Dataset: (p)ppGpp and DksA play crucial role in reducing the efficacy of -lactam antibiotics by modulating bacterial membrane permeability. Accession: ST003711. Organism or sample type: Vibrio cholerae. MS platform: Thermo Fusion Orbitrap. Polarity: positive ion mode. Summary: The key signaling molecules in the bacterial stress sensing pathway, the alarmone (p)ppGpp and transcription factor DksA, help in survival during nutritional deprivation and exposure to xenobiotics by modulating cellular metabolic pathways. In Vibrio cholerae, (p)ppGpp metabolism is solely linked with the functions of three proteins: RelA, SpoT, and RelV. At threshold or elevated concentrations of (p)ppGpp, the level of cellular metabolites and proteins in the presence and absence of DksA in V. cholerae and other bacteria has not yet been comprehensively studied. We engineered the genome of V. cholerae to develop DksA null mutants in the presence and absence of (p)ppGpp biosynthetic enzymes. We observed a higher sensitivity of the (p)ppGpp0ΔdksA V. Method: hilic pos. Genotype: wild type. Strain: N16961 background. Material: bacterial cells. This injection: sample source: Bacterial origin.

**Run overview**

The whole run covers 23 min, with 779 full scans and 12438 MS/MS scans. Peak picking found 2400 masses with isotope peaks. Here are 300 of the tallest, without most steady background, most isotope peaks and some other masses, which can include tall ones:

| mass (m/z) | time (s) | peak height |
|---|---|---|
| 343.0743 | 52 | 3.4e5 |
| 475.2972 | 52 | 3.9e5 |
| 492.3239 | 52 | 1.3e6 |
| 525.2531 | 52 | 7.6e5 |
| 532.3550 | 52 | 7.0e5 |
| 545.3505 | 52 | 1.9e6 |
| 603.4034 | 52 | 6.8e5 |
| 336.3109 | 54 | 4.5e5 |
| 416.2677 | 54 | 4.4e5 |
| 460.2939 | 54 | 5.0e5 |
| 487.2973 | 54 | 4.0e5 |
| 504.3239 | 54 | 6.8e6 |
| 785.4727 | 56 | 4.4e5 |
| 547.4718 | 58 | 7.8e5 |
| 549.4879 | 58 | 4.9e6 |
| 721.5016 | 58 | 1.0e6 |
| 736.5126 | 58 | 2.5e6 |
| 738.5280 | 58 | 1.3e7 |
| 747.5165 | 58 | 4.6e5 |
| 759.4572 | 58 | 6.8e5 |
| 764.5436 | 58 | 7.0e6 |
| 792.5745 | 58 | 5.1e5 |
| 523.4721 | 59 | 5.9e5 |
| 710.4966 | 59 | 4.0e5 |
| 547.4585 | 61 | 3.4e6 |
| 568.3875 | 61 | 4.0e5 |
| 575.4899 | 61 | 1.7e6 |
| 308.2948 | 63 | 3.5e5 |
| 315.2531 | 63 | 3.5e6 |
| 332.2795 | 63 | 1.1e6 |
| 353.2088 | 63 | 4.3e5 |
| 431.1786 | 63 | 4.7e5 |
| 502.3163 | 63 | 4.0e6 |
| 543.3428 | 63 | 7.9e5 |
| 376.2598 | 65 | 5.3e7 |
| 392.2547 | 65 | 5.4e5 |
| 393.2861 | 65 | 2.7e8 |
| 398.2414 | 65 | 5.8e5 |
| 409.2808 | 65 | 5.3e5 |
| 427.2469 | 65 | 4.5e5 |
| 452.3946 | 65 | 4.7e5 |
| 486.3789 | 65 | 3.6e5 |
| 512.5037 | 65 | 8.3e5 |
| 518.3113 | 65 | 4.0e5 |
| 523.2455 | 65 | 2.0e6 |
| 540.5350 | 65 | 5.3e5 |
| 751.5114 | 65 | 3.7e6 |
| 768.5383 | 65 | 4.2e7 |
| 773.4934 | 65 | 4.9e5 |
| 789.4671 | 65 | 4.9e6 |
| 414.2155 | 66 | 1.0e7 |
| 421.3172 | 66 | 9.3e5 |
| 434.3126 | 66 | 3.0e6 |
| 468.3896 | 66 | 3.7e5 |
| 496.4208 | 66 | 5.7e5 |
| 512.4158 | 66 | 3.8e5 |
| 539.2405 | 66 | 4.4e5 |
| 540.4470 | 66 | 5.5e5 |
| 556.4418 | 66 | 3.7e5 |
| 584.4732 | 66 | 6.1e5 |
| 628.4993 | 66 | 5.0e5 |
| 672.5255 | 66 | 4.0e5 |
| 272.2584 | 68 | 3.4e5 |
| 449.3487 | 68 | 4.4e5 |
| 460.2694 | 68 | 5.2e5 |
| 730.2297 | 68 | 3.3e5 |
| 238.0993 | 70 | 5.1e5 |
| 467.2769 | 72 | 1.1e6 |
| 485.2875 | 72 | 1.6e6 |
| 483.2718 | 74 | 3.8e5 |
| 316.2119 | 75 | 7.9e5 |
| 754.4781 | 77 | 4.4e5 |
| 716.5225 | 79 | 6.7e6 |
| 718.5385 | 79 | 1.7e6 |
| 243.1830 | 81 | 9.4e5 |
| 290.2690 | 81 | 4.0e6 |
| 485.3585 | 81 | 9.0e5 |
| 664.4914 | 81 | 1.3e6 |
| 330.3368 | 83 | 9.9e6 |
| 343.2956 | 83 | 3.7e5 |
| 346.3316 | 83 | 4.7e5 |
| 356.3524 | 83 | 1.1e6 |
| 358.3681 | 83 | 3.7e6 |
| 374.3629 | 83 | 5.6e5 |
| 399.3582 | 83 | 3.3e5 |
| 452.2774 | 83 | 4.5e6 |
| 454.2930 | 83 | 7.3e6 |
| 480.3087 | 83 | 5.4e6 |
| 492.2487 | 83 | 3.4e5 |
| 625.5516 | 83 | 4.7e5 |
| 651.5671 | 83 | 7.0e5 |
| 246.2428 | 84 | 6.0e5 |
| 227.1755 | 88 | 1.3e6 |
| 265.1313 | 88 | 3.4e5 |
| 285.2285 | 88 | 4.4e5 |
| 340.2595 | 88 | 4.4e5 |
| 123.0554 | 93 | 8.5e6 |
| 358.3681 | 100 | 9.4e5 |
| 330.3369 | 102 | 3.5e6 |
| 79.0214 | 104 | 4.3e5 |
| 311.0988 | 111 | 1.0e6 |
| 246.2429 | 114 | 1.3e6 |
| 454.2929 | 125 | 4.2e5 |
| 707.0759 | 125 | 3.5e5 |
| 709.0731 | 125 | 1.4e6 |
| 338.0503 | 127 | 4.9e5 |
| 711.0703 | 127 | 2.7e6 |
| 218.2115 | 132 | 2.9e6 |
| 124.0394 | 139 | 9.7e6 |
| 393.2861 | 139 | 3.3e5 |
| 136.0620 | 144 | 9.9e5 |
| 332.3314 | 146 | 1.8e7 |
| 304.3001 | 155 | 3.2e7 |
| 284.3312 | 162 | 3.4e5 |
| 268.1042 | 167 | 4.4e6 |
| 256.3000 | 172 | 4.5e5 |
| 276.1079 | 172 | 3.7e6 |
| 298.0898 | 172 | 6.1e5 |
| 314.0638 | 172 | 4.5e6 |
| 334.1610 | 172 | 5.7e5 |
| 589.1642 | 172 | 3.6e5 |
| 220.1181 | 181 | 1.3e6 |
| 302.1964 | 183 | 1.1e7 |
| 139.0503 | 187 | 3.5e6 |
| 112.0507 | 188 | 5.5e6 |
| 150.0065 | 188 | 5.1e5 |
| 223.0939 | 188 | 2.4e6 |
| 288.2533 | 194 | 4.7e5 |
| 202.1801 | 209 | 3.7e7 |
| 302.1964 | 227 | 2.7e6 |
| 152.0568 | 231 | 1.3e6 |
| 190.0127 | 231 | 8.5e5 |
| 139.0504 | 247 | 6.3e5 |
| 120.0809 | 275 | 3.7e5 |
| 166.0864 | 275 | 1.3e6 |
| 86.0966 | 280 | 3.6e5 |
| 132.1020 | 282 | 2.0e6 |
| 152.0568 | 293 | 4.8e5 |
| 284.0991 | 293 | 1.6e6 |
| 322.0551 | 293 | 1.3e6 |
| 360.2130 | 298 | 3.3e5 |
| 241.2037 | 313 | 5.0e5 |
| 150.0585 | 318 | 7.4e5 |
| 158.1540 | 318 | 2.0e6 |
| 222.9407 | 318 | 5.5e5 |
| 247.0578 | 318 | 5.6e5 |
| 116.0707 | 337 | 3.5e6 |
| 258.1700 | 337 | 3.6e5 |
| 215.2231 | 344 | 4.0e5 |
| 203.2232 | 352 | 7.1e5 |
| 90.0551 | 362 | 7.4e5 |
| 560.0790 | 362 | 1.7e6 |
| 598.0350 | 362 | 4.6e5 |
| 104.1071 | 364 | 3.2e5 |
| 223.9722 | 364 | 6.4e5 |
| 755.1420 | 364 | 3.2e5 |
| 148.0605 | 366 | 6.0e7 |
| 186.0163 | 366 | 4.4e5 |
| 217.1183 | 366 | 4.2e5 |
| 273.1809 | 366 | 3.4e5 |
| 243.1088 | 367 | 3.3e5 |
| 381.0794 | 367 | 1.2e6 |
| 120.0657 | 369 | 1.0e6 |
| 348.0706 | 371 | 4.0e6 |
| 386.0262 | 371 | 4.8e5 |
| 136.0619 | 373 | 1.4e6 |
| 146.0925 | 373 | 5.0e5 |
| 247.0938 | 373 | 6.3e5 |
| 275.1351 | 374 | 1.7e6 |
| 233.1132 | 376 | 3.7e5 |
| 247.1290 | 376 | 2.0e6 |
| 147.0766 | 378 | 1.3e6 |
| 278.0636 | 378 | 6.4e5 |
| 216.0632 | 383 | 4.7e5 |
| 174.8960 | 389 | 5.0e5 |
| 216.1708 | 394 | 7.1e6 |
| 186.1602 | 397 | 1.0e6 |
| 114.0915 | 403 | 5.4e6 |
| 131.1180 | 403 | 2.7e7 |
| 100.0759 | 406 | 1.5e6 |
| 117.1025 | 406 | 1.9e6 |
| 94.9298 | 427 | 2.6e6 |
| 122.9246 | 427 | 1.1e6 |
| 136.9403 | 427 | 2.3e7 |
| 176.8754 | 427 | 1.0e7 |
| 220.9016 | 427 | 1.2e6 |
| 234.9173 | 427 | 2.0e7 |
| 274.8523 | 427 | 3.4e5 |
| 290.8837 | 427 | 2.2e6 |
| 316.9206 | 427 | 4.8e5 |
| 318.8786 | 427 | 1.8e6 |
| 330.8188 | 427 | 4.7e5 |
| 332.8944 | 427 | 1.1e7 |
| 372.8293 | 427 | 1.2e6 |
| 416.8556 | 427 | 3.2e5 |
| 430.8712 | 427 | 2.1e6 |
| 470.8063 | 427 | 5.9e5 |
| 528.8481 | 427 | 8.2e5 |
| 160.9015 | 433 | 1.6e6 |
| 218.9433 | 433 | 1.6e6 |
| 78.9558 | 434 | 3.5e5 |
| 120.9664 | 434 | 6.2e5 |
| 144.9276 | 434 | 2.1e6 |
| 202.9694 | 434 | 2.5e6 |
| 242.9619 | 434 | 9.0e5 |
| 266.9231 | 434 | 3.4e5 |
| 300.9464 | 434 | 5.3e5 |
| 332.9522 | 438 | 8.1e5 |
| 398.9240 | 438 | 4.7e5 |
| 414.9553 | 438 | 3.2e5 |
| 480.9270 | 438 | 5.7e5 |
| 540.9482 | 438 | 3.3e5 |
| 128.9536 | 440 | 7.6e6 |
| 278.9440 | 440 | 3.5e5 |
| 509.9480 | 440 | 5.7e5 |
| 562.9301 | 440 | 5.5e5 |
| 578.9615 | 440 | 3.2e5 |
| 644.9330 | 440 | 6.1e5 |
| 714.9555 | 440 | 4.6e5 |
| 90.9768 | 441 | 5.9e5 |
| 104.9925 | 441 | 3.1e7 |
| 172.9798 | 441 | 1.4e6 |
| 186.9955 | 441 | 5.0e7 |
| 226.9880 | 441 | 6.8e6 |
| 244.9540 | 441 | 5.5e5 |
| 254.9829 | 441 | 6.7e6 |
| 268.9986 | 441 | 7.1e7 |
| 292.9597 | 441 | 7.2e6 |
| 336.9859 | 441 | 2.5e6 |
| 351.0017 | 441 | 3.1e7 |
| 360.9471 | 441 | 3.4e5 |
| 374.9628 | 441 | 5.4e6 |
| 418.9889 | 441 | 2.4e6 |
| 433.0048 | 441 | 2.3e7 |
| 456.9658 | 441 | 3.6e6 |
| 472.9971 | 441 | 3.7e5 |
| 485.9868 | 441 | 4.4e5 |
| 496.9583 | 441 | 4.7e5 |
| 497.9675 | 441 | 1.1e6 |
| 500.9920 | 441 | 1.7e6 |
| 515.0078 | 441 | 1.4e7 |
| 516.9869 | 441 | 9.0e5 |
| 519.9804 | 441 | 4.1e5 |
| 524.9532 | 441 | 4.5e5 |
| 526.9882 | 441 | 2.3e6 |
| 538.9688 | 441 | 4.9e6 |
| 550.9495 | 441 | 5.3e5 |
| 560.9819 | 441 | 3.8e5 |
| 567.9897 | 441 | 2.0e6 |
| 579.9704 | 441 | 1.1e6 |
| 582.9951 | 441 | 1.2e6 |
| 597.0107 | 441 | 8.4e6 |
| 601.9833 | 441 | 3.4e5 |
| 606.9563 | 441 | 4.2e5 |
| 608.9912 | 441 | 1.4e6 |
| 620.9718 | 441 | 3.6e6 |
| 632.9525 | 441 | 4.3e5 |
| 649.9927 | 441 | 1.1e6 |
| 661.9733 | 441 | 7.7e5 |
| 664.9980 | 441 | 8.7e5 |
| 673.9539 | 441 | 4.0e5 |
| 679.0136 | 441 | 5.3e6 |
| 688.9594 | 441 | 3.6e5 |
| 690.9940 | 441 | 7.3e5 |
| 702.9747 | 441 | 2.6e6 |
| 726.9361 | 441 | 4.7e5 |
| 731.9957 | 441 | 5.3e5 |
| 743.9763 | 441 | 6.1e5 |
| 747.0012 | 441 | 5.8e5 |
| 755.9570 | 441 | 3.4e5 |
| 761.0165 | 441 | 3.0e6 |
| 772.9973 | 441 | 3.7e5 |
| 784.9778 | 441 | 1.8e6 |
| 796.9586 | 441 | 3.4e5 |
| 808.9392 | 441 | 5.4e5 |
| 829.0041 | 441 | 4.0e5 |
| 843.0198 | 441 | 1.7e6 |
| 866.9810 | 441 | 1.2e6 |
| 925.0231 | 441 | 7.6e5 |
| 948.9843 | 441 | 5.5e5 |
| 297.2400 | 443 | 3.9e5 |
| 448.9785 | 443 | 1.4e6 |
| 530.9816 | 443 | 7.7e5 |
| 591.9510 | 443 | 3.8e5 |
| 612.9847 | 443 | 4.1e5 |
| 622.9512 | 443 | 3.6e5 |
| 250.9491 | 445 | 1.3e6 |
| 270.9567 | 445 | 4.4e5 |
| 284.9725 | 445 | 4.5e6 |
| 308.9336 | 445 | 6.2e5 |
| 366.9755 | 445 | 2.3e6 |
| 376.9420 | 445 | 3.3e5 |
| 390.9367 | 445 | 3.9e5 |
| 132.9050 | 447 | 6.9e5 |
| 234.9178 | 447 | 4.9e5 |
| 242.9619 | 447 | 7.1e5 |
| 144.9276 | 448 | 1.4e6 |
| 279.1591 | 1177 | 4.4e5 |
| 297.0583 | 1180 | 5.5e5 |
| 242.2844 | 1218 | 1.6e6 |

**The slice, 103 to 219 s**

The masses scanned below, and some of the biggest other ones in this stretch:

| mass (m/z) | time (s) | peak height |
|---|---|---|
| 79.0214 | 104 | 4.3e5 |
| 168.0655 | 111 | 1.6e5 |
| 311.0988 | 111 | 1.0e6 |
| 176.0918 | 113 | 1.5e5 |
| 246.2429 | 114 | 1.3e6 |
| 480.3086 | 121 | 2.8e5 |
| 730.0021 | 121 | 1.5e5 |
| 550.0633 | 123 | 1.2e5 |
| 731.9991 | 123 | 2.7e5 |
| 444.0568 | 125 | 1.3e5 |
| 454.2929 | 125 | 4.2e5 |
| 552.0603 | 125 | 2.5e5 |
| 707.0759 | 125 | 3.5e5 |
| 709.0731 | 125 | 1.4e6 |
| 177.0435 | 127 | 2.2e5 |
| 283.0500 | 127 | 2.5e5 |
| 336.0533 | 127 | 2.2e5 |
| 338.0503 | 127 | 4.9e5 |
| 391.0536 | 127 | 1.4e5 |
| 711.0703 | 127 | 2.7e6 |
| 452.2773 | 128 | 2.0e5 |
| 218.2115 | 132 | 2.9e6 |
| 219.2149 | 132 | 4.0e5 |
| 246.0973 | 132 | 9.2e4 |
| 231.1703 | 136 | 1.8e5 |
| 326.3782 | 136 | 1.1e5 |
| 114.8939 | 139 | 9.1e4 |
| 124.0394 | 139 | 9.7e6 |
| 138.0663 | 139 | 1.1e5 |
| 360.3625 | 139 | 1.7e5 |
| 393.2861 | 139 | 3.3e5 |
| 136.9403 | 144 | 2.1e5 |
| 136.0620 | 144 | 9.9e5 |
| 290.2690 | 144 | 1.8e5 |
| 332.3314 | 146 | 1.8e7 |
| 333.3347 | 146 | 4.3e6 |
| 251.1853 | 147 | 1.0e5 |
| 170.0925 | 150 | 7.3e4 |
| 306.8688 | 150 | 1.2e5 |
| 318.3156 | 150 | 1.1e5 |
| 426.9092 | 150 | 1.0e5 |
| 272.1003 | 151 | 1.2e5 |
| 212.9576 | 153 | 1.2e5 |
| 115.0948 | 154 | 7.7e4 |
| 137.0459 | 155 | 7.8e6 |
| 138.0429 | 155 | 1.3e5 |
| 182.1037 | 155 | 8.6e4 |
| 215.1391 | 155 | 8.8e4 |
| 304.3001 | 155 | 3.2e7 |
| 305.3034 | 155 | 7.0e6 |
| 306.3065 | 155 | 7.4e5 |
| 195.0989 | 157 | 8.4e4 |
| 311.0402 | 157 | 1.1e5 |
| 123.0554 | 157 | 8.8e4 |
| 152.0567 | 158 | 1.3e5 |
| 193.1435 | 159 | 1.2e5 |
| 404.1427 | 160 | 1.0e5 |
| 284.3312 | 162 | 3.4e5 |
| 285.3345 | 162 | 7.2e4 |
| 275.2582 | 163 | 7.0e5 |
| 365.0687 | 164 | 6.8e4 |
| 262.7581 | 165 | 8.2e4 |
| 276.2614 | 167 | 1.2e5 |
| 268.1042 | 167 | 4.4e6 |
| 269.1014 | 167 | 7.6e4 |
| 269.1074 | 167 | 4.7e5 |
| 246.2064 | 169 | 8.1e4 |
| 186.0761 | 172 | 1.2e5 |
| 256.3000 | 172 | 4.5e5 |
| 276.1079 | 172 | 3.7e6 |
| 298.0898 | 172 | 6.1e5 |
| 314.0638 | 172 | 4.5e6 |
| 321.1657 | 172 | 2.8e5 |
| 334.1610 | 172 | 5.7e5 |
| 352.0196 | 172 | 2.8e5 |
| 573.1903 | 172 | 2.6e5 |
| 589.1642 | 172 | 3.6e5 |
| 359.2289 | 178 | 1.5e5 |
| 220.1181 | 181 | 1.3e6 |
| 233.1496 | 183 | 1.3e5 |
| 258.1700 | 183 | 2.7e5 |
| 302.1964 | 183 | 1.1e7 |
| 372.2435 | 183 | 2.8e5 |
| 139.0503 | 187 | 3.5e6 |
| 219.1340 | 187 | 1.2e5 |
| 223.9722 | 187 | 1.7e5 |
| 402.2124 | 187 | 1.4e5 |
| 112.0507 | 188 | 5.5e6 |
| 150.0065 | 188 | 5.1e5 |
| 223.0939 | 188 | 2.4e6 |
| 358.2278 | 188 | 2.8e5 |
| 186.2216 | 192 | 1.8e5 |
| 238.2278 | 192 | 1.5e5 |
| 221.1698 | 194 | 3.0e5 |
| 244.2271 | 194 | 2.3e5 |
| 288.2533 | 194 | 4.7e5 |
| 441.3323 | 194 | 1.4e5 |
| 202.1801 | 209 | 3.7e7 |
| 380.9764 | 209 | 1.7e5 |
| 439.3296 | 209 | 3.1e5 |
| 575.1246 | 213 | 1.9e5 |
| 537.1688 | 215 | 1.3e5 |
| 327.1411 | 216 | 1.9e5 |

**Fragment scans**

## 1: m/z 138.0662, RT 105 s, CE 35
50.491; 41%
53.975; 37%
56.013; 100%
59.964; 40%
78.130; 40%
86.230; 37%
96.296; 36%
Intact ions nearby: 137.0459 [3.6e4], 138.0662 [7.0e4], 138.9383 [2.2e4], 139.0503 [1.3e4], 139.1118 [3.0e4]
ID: Composition C6H8N3O+; not identified further. Much of the strong signal is not assigned to this ion.

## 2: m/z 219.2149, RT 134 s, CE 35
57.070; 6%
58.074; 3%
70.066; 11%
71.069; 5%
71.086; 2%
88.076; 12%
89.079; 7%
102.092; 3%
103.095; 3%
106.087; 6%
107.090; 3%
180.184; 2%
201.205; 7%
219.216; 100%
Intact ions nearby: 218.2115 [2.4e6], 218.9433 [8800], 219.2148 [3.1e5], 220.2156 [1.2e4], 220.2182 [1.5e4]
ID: [M+H]+ of C12H27NO2; best candidate, uncertain: 2-[2-hydroxyethyl(octyl)amino]ethanol, CCCCCCCCN(CCO)CCO. Likely class: Organonitrogen compounds. What was isolated is the M+1 isotope of that ion.

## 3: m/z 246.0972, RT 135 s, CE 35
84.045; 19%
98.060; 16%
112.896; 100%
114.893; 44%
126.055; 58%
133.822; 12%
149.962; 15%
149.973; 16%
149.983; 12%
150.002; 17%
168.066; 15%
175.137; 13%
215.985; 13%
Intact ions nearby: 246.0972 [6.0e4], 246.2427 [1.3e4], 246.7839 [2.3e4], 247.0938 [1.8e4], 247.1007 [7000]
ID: Losses from the precursor: C6H10O5 to 84.045. Fragments with one fitting formula: 168.066 C8H10NO3+, 126.055 C6H8NO2+, 98.060 C5H8NO+, 84.045 C4H6NO+.

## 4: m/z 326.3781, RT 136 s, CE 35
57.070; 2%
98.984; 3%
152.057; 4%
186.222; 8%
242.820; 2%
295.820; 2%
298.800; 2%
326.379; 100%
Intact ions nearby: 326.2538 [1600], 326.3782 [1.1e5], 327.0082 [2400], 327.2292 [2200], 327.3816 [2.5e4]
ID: [M]+ of C22H48N; a weak lead is Didecyl-dimethylammonium, CCCCCCCCCC[N+](C)(C)CCCCCCCCCC or something close to it.

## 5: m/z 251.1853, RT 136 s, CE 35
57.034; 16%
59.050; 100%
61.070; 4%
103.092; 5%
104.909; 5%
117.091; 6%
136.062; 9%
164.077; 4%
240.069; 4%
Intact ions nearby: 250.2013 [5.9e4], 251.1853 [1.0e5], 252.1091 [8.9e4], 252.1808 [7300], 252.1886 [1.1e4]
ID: [M+H]+ of C12H26O5; a weak lead is Tetrapropylene glycol, CC(O)COC(C)COC(C)COC(C)CO or something close to it. Likely class: Organooxygen compounds.
Structure candidates for C12H26O5 [M+H]+, most likely first: Tetrapropylene glycol, CC(O)COC(C)COC(C)COC(C)CO: 0.38 | CC(O)COCC(C)OC(C)COCC(C)O: 0.07 | 1-[2-[2-(2-hydroxypropoxy)propoxy]propoxy]propan-2-ol, CC(O)COCC(C)OCC(C)OCC(C)O: 0.06 | 3-[3-[3-(3-hydroxypropoxy)propoxy]propoxy]propan-1-ol, OCCCOCCCOCCCOCCCO: 0.04 | none of these: 0.45
Peaks: m/z 57.034 C3H5O+ | m/z 59.050 C3H7O+ (C9H20O4 lost) | m/z 117.091 C6H13O2+ (C6H14O3 lost)

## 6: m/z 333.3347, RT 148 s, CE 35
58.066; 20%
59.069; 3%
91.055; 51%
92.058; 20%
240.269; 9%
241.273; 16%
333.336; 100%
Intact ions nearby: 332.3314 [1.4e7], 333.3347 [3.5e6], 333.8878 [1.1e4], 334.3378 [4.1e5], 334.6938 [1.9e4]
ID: Ion C23H42N+, likely [M]+ of C23H42N; structure open. Likely class: Benzene and substituted derivatives. What was isolated is the M+1 isotope of that ion.

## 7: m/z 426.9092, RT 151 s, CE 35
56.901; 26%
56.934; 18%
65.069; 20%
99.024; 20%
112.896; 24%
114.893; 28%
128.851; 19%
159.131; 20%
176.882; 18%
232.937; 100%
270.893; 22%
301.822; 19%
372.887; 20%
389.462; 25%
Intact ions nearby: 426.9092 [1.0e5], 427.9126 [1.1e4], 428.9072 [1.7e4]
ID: Likely inorganic or metal-containing ion.

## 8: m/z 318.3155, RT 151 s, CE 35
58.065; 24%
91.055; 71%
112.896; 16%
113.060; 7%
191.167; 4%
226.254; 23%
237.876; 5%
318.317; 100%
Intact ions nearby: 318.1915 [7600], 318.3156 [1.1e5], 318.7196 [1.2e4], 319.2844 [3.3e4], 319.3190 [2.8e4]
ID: Likely Benzalkonium, CCCCCCCCCCCCC[N+](C)(C)Cc1ccccc1 or a close isomer (C22H40N, [M]+). Likely class: Benzene and substituted derivatives.
Peaks: m/z 58.065 C3H8N+ | m/z 91.055 C7H7+ | m/z 226.254 C15H32N+ (C7H8 lost) | m/z 318.317 precursor

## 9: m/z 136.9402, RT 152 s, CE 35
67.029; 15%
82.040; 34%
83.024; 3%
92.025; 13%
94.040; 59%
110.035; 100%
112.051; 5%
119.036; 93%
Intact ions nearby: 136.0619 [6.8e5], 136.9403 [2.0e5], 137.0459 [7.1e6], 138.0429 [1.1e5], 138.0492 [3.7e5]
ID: No confident match or formula. The spectrum may be mixed.

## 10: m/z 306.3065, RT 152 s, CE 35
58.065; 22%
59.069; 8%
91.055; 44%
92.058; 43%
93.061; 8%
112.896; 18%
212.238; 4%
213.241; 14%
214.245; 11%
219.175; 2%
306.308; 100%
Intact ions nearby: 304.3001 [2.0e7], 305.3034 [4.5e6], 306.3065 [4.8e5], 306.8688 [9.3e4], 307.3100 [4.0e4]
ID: Fragments with one fitting formula: 91.055 C7H7+, 58.065 C3H8N+.

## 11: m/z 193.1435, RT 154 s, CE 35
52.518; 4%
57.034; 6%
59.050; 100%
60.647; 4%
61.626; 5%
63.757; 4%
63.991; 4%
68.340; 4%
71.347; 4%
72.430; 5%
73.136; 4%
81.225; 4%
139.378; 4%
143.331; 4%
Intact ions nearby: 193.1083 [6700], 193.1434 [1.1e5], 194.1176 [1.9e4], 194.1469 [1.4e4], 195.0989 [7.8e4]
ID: Composition C9H21O4+; not identified further.
Peaks: m/z 57.034 C3H5O+ | m/z 59.050 C3H7O+ (C6H14O3 lost)

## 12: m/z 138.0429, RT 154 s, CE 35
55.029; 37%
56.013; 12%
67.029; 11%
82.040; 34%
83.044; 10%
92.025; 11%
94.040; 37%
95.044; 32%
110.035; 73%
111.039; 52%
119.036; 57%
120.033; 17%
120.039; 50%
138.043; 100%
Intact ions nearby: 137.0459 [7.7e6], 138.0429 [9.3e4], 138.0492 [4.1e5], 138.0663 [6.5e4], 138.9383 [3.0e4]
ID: Fragments with one fitting formula: 110.035 C4H4N3O+, 94.040 C4H4N3+, 92.025 C4H2N3+, 82.040 C3H4N3+, 67.029 C3H3N2+, 55.029 C2H3N2+. The spectrum may be mixed.

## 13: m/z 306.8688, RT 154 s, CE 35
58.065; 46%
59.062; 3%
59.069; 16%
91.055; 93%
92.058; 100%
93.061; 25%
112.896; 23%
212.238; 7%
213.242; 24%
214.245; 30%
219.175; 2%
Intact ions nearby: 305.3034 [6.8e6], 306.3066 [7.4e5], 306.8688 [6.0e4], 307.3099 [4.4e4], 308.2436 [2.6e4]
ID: Fragments with one fitting formula: 91.055 C7H7+, 58.065 C3H8N+. The spectrum may be mixed.

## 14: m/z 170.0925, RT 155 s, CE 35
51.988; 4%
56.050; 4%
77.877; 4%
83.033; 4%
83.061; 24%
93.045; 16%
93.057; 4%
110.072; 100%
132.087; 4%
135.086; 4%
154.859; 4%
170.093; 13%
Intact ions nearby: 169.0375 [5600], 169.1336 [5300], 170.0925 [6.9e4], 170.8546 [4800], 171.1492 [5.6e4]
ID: [M+H]+ of C7H11N3O2; best candidate, uncertain: Histidine methyl ester, COC(=O)C(N)Cc1c[nH]cn1. Likely class: Carboxylic acids and derivatives.
Structure candidates for C7H11N3O2 [M+H]+, most likely first: Histidine methyl ester, COC(=O)C(N)Cc1c[nH]cn1: 0.55 | none of these: 0.45
Peaks: m/z 56.050 C3H6N+ (C4H6N2O2 lost) | m/z 83.061 C4H7N2+ (C3H5NO2 lost) | m/z 93.045 C5H5N2+ (C2H7NO2 lost) | m/z 110.072 C5H8N3+ (C2H4O2 lost) | m/z 170.093 precursor

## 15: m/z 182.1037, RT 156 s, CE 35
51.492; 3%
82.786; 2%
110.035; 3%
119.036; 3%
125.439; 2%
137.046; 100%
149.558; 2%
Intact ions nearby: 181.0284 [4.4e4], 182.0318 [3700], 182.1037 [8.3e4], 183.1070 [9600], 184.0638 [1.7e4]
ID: Best ion formula, uncertain: C7H12N5O+.
Peaks: m/z 137.046 C5H5N4O+ (C2H7N lost)

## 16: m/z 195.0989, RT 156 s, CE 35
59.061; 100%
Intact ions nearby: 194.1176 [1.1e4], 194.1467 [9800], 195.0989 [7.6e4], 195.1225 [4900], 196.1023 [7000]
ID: Fragments with one fitting formula: 59.061 C2H7N2+. Formula candidates: C7H11N6O+ 0.60. Top candidate: [M+H]+ of C7H10N6O.

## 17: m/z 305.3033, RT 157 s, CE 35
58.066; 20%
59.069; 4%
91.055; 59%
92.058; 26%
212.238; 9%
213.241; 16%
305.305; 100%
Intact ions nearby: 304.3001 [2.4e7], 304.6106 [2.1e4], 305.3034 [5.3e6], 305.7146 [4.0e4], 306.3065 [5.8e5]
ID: [M]+ of C21H38N: Benzododecinium, CCCCCCCCCCCC[N+](C)(C)Cc1ccccc1, or an isomer much like it. Likely class: Benzene and substituted derivatives. What was isolated is the M+1 isotope of that ion.

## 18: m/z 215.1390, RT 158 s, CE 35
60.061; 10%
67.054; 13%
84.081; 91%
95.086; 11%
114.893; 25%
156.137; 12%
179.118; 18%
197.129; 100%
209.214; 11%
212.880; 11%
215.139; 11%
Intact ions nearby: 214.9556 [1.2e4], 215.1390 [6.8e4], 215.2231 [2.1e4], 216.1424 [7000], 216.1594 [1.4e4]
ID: [M+H]+ of C10H18N2O3; a weak lead is Dethiobiotin, CC1NC(=O)NC1CCCCCC(=O)O or something close to it.
Structure candidates for C10H18N2O3 [M+H]+, most likely first: Dethiobiotin, CC1NC(=O)NC1CCCCCC(=O)O: 0.45 | CC(=O)CCCCCC1NC(=O)NC1O (in silico): 0.04 | 6-[(4R,5R)-5-(hydroxymethyl)-2-oxoimidazolidin-4-yl]hexanal, O=CCCCCCC1NC(=O)NC1CO: 0.04 | 2-[(4S,5R)-5-methyl-2-oxoimidazolidin-4-yl]hexanoic acid, CCCCC(C(=O)O)C1NC(=O)NC1C: 0.04 | none of these: 0.43
Peaks: m/z 67.054 C5H7+ (C5H12N2O3 lost) | m/z 84.081 C5H10N+ (C5H9NO3 lost) | m/z 95.086 C7H11+ (C3H8N2O3 lost) | m/z 179.118 C10H15N2O+ (2 H2O lost) | m/z 197.129 C10H17N2O2+ (H2O lost) | m/z 215.139 precursor

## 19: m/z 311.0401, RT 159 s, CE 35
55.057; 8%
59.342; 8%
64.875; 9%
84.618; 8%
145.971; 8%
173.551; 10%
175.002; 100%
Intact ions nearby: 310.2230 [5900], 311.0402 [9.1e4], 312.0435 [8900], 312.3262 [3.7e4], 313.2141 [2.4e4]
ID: Composition C10H8KN8O2+; not identified further. This ion alone may not settle the call.
Peaks: m/z 175.002 C5H4KN4O+ (C5H4N4O lost)

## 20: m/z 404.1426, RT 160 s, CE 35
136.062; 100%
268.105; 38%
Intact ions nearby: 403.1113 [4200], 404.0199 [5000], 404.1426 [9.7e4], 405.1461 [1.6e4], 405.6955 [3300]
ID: Formula candidates: C15H18N9O5+ 0.64. Top candidate: [M+H]+ of C15H17N9O5. Assuming C15H18N9O5+: fragments: 268.105 C10H14N5O4+, 136.062 C5H6N5+.

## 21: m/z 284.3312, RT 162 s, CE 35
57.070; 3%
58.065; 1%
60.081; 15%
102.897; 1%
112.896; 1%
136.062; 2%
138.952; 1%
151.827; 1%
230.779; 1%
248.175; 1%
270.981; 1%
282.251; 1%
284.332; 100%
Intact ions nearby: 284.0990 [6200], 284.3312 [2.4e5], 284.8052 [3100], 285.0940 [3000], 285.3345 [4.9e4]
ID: Composition C19H42N+; not identified further. Likely class: Organonitrogen compounds. A better scan would help confirm this.
Peaks: m/z 57.070 C4H9+ | m/z 58.065 C3H8N+ | m/z 60.081 C3H10N+ | m/z 284.332 precursor

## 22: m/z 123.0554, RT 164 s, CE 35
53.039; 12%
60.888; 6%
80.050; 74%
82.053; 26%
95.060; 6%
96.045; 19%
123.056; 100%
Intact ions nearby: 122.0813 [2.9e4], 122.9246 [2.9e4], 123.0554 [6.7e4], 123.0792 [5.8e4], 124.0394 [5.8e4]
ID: Likely Nicotinamide, NC(=O)c1cccnc1 (C6H6N2O, [M+H]+). Likely class: Pyridines and derivatives. The spectrum may be mixed.
Structure candidates for C6H6N2O [M+H]+, most likely first: Nicotinamide, NC(=O)c1cccnc1: 0.85 | none of these: 0.15
Peaks: m/z 53.039 C4H5+ (C2H2N2O lost) | m/z 80.050 C5H6N+ (HNCO lost) | m/z 95.060 C5H7N2+ (CO lost) | m/z 96.045 C5H6NO+ (HCN lost) | m/z 123.056 precursor

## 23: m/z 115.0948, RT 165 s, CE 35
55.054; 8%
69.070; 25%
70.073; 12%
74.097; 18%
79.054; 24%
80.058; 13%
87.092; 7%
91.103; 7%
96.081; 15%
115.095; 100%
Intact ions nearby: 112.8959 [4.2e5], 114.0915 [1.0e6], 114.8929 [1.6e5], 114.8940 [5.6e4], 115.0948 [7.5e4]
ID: [M+H]+ of C6H11NO; best candidate, uncertain: Caprolactam, OC1=NCCCCC1. What was isolated is the M+1 isotope of that ion. The spectrum may be mixed.

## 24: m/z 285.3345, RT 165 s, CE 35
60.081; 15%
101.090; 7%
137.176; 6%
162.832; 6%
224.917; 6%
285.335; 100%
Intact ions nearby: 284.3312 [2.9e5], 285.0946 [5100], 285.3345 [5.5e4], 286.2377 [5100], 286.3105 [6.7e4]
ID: Composition C19H42N+; not identified further. What was isolated is the M+1 isotope of that ion.

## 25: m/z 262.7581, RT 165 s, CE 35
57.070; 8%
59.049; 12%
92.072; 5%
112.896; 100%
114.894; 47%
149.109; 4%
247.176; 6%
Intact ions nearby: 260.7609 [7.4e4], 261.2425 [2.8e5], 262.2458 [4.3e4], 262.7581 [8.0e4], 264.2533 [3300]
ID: Fragments with one fitting formula: 59.049 C3H7O+, 57.070 C4H9+.

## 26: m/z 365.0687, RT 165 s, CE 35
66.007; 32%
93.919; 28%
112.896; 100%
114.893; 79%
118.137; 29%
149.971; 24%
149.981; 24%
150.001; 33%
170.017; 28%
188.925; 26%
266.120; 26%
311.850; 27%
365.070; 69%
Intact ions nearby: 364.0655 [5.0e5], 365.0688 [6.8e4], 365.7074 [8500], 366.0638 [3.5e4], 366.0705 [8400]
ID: Likely inorganic or metal-containing ion.

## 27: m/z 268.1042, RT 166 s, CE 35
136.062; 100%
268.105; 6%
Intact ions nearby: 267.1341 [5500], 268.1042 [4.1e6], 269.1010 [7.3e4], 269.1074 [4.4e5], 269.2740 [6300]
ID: Composition C10H14N5O4+; not identified further. A better scan would help confirm this.
Structure candidates for C10H13N5O4 [M+H]+, most likely first: Adenosine, Nc1ncnc2c1ncn2C1OC(CO)C(O)C1O: 0.31 | 2-(hydroxymethyl)-5-(2-imino-1H-purin-9-yl)oxolane-3,4-diol, N=c1nc2c(c[nH]1)ncn2C1OC(CO)C(O)C1O: 0.06 | none of these: 0.63
Peaks: m/z 136.062 C5H6N5+ (C5H8O4 lost) | m/z 268.105 precursor

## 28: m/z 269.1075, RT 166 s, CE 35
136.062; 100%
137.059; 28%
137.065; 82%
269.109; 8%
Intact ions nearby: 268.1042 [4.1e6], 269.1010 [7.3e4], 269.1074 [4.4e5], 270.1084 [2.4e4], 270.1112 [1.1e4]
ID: Composition C10H14N5O4+; not identified further. What was isolated is the M+1 isotope of that ion.

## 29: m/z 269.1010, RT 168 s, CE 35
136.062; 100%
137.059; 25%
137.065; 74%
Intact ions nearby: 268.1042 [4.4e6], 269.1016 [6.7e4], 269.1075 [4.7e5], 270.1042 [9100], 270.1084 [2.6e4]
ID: Fragments with one fitting formula: 136.062 C5H6N5+. The spectrum may be mixed.

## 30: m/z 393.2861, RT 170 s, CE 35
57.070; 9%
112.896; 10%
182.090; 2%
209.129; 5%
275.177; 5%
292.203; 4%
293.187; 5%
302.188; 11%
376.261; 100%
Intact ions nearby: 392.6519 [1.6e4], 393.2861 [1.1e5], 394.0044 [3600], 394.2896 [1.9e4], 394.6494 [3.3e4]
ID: [M+NH4]+ of C21H33N3O3; a weak lead is CC(C)(C)C(=O)Nc1cc(NC(=O)C(C)(C)C)cc(NC(=O)C(C)(C)C)c1 or something close to it. Likely class: Benzene and substituted derivatives.
Structure candidates for C21H33N3O3 [M+NH4]+, most likely first: CC(C)(C)C(=O)Nc1cc(NC(=O)C(C)(C)C)cc(NC(=O)C(C)(C)C)c1: 0.36 | none of these: 0.64
Peaks: m/z 57.070 C4H9+ | m/z 209.129 C11H17N2O2+ (C10H20N2O lost) | m/z 275.177 C16H23N2O2+ (C5H14N2O lost) | m/z 293.187 C16H25N2O3+ (C5H12N2 lost) | m/z 376.261 C21H34N3O3+ (NH3 lost)

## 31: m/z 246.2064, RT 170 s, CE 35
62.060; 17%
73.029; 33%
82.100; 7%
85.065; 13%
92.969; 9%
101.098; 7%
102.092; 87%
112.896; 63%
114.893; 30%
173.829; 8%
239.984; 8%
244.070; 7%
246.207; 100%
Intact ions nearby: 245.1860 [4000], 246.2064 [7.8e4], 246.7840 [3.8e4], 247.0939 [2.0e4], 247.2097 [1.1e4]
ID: Ion C13H28NO3+, likely [M+H]+ of C13H27NO3; structure open. A better scan would help confirm this.
Structure candidates for C13H27NO3 [M+H]+, most likely first: CC1(C)CC(O)CC(C)(C)N1CCOCCO (in silico): 0.13 | CC(C)(O)CON1C(C)(C)CC(O)CC1(C)C: 0.05 | CC1(C)CC(O)CC(C)(C)N1C(C)(O)CCO: 0.04 | none of these: 0.78
Peaks: m/z 62.060 C2H8NO+ (C11H20O2 lost) | m/z 73.029 C3H5O2+ (C10H23NO lost) | m/z 85.065 C5H9O+ (C8H19NO2 lost) | m/z 102.092 C5H12NO+ (C8H16O2 lost) | m/z 246.207 precursor

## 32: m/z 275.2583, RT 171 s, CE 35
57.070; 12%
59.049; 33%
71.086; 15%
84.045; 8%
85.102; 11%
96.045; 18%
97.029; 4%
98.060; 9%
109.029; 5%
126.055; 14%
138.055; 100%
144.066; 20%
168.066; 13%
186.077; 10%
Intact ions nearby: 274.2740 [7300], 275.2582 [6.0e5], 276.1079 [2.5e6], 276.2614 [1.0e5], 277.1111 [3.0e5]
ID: Ion C16H35O3+, likely [M+H]+ of C16H34O3; structure open. Much of the strong signal is not assigned to this ion.

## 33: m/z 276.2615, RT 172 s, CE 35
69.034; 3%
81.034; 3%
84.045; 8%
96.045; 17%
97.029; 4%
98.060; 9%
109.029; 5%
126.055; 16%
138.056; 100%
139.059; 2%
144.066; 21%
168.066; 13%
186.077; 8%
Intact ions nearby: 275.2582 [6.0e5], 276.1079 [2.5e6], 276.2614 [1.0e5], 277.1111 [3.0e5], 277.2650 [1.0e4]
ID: Best ion formula, uncertain: C16H35O3+. What was isolated is the M+1 isotope of that ion. The spectrum may be mixed.

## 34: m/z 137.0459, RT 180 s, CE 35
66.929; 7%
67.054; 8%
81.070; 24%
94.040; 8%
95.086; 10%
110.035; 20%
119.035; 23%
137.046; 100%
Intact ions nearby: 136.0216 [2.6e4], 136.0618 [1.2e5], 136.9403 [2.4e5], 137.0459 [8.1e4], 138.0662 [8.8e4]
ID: [M+H]+ of C5H4N4O; best candidate, uncertain: Hypoxanthine, Oc1ncnc2nc[nH]c12. Likely class: Imidazopyrimidines. The spectrum may be mixed.
Structure candidates for C5H4N4O [M+H]+, most likely first: Hypoxanthine, Oc1ncnc2nc[nH]c12: 0.67 | Allopurinol, Oc1ncnc2n[nH]cc12: 0.07 | none of these: 0.26
Peaks: m/z 94.040 C4H4N3+ (HNCO lost) | m/z 110.035 C4H4N3O+ (HCN lost) | m/z 119.035 C5H3N4+ (H2O lost) | m/z 137.046 precursor

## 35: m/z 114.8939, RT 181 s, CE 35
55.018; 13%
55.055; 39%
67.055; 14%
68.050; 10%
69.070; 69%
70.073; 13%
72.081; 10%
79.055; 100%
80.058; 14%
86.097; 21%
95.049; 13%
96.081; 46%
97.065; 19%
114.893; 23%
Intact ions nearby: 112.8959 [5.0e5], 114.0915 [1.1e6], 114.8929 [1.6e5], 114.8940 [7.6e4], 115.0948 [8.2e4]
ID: Unassigned. The spectrum may be mixed.

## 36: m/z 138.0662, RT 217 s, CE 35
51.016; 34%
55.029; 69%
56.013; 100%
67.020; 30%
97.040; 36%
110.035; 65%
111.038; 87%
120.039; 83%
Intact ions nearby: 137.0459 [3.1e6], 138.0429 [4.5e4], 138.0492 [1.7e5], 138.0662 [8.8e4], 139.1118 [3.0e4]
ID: Best ion formula, uncertain: C6H8N3O+. The spectrum may be mixed.
Peaks: m/z 55.029 C2H3N2+ (C4H5NO lost) | m/z 56.013 C2H2NO+ (C4H6N2 lost) | m/z 97.040 C4H5N2O+ (C2H3N lost) | m/z 110.035 C4H4N3O+ (C2H4 lost)

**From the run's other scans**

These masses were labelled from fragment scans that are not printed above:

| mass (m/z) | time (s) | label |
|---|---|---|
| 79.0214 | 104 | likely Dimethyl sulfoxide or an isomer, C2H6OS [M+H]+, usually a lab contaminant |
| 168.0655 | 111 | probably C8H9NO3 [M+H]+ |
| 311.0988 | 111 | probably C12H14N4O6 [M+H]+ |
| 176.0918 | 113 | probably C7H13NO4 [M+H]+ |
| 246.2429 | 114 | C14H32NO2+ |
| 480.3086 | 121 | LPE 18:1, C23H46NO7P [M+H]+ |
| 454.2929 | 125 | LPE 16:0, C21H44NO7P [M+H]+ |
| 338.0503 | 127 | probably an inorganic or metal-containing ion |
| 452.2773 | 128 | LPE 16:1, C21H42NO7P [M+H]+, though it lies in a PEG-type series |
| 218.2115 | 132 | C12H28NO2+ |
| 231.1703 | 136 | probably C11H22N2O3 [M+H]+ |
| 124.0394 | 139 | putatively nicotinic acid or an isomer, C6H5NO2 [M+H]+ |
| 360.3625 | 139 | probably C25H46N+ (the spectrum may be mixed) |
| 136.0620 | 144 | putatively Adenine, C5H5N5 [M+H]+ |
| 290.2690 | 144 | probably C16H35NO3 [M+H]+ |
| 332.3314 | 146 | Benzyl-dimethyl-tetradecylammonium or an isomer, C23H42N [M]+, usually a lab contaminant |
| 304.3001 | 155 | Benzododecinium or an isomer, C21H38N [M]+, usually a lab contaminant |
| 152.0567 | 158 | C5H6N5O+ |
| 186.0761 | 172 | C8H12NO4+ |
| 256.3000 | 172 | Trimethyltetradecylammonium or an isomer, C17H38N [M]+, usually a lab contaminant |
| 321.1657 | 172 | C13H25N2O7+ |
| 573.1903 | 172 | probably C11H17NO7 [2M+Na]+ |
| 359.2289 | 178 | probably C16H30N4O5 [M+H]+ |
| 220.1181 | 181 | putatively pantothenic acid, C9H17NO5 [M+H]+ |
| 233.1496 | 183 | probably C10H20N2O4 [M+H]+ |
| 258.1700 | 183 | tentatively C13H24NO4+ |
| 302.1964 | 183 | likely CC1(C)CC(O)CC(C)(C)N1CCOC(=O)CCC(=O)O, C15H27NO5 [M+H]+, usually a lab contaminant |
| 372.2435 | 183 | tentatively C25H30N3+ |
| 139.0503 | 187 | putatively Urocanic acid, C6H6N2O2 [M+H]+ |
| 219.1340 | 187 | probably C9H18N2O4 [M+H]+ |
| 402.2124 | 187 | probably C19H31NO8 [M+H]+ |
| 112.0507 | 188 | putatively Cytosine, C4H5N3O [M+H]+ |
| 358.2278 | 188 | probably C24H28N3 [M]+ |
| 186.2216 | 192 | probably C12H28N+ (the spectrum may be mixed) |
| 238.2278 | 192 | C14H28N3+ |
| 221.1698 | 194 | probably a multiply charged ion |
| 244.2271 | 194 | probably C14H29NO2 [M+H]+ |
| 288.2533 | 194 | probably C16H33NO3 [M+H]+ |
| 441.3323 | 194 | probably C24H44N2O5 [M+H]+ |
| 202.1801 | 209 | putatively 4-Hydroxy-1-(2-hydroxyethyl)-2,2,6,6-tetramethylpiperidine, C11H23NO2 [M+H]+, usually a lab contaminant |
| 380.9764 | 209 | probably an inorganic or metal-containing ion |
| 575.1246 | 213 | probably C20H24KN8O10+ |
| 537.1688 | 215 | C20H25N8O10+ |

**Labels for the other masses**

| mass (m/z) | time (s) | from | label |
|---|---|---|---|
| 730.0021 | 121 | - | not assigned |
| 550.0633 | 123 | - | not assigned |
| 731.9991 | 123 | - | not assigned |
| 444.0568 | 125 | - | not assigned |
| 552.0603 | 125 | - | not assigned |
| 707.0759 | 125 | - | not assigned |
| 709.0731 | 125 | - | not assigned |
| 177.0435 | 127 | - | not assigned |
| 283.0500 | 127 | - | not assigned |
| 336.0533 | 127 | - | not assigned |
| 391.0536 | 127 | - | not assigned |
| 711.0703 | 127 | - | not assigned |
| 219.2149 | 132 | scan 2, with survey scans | probably an isotope peak of 218.2115 |
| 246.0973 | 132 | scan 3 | not assigned |
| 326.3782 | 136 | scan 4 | tentatively Didecyl-dimethylammonium or an isomer, C22H48N [M]+, usually a lab contaminant |
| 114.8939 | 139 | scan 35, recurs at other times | not assigned (perhaps background, or a peak's tail) |
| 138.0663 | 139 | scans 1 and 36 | probably C6H8N3O+ (the spectrum may be mixed) |
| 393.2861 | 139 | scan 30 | tentatively CC(C)(C)C(=O)Nc1cc(NC(=O)C(C)(C)C)cc(NC(=O)C(C)(C)C)c1 or an isomer, C21H33N3O3 [M+NH4]+, usually a lab contaminant |
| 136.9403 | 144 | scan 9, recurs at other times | not assigned (perhaps background, or a peak's tail) |
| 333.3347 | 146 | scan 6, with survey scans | probably an isotope peak of 332.3314 |
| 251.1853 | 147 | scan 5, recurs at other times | tentatively Tetrapropylene glycol or an isomer, C12H26O5 [M+H]+, usually a lab contaminant (perhaps background, or a peak's tail) |
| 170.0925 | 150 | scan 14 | tentatively Histidine methyl ester, C7H11N3O2 [M+H]+ |
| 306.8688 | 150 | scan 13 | not assigned |
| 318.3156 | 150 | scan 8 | likely Benzalkonium or an isomer, C22H40N [M]+, usually a lab contaminant |
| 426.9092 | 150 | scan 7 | probably an inorganic or metal-containing ion |
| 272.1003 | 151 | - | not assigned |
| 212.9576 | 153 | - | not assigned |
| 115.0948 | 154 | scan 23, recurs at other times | perhaps an isotope peak of C6H12NO+ (perhaps background, or a peak's tail) |
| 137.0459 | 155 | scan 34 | tentatively Hypoxanthine, C5H4N4O [M+H]+ (the spectrum may be mixed) |
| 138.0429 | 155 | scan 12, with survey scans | probably an isotope peak of 137.0459 |
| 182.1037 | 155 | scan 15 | tentatively C7H12N5O+ |
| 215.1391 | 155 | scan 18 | tentatively Dethiobiotin or an isomer, C10H18N2O3 [M+H]+ |
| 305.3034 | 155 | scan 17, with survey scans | probably an isotope peak of 304.3001 |
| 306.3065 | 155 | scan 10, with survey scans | probably an isotope peak of 304.3001 |
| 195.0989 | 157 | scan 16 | not assigned |
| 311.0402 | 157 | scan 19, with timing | probably [2M+K]+ of the molecule that gives 137.0459 (tentatively Hypoxanthine) |
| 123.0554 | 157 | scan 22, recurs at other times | likely Nicotinamide, C6H6N2O [M+H]+ (the spectrum may be mixed) (perhaps background, or a peak's tail) |
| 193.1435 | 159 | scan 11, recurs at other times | C9H21O4+ (perhaps background, or a peak's tail) |
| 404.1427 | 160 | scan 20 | not assigned |
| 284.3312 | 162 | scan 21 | probably C19H42N+ |
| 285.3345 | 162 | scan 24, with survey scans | probably an isotope peak of 284.3312 |
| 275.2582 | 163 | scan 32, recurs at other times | probably C16H34O3 [M+H]+ (the spectrum may be mixed) (perhaps background, or a peak's tail) |
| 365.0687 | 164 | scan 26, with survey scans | probably an isotope peak of 364.0654 |
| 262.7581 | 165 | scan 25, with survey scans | probably an isotope peak of 260.7609 |
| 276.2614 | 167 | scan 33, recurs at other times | perhaps an isotope peak of C16H35O3+ (perhaps background, or a peak's tail) |
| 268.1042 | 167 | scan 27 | probably C10H14N5O4+ |
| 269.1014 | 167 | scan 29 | not assigned |
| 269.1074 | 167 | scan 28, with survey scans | probably an isotope peak of 268.1042 |
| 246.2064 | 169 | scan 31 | probably C13H27NO3 [M+H]+ |
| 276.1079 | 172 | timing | probably [M+H]+ of the molecule that gives 573.1903 (C11H17NO7) |
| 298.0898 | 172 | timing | probably [M+Na]+ of the molecule that gives 573.1903 (C11H17NO7) |
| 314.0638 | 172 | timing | probably [M+K]+ of the molecule that gives 573.1903 (C11H17NO7) |
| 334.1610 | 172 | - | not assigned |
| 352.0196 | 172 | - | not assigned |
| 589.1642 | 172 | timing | probably [2M+K]+ of the molecule that gives 573.1903 (C11H17NO7) |
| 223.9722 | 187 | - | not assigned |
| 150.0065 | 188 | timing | probably [M+K]+ of the molecule that gives 112.0507 (putatively Cytosine) |
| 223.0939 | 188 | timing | probably [2M+H]+ of the molecule that gives 112.0507 (putatively Cytosine) |
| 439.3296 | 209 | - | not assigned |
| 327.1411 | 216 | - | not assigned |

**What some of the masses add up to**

- At 155 s, 2 masses probably come from one molecule, tentatively Hypoxanthine (C5H4N4O): 137.0459 [M+H]+ and 311.0402 [2M+K]+.
- At 172 s, 5 masses probably come from one molecule, C11H17NO7: 573.1903 [2M+Na]+, 276.1079 [M+H]+, 298.0898 [M+Na]+, 314.0638 [M+K]+ and 589.1642 [2M+K]+.
- At 188 s, 3 masses probably come from one molecule, putatively Cytosine (C4H5N3O): 112.0507 [M+H]+, 150.0065 [M+K]+ and 223.0939 [2M+H]+.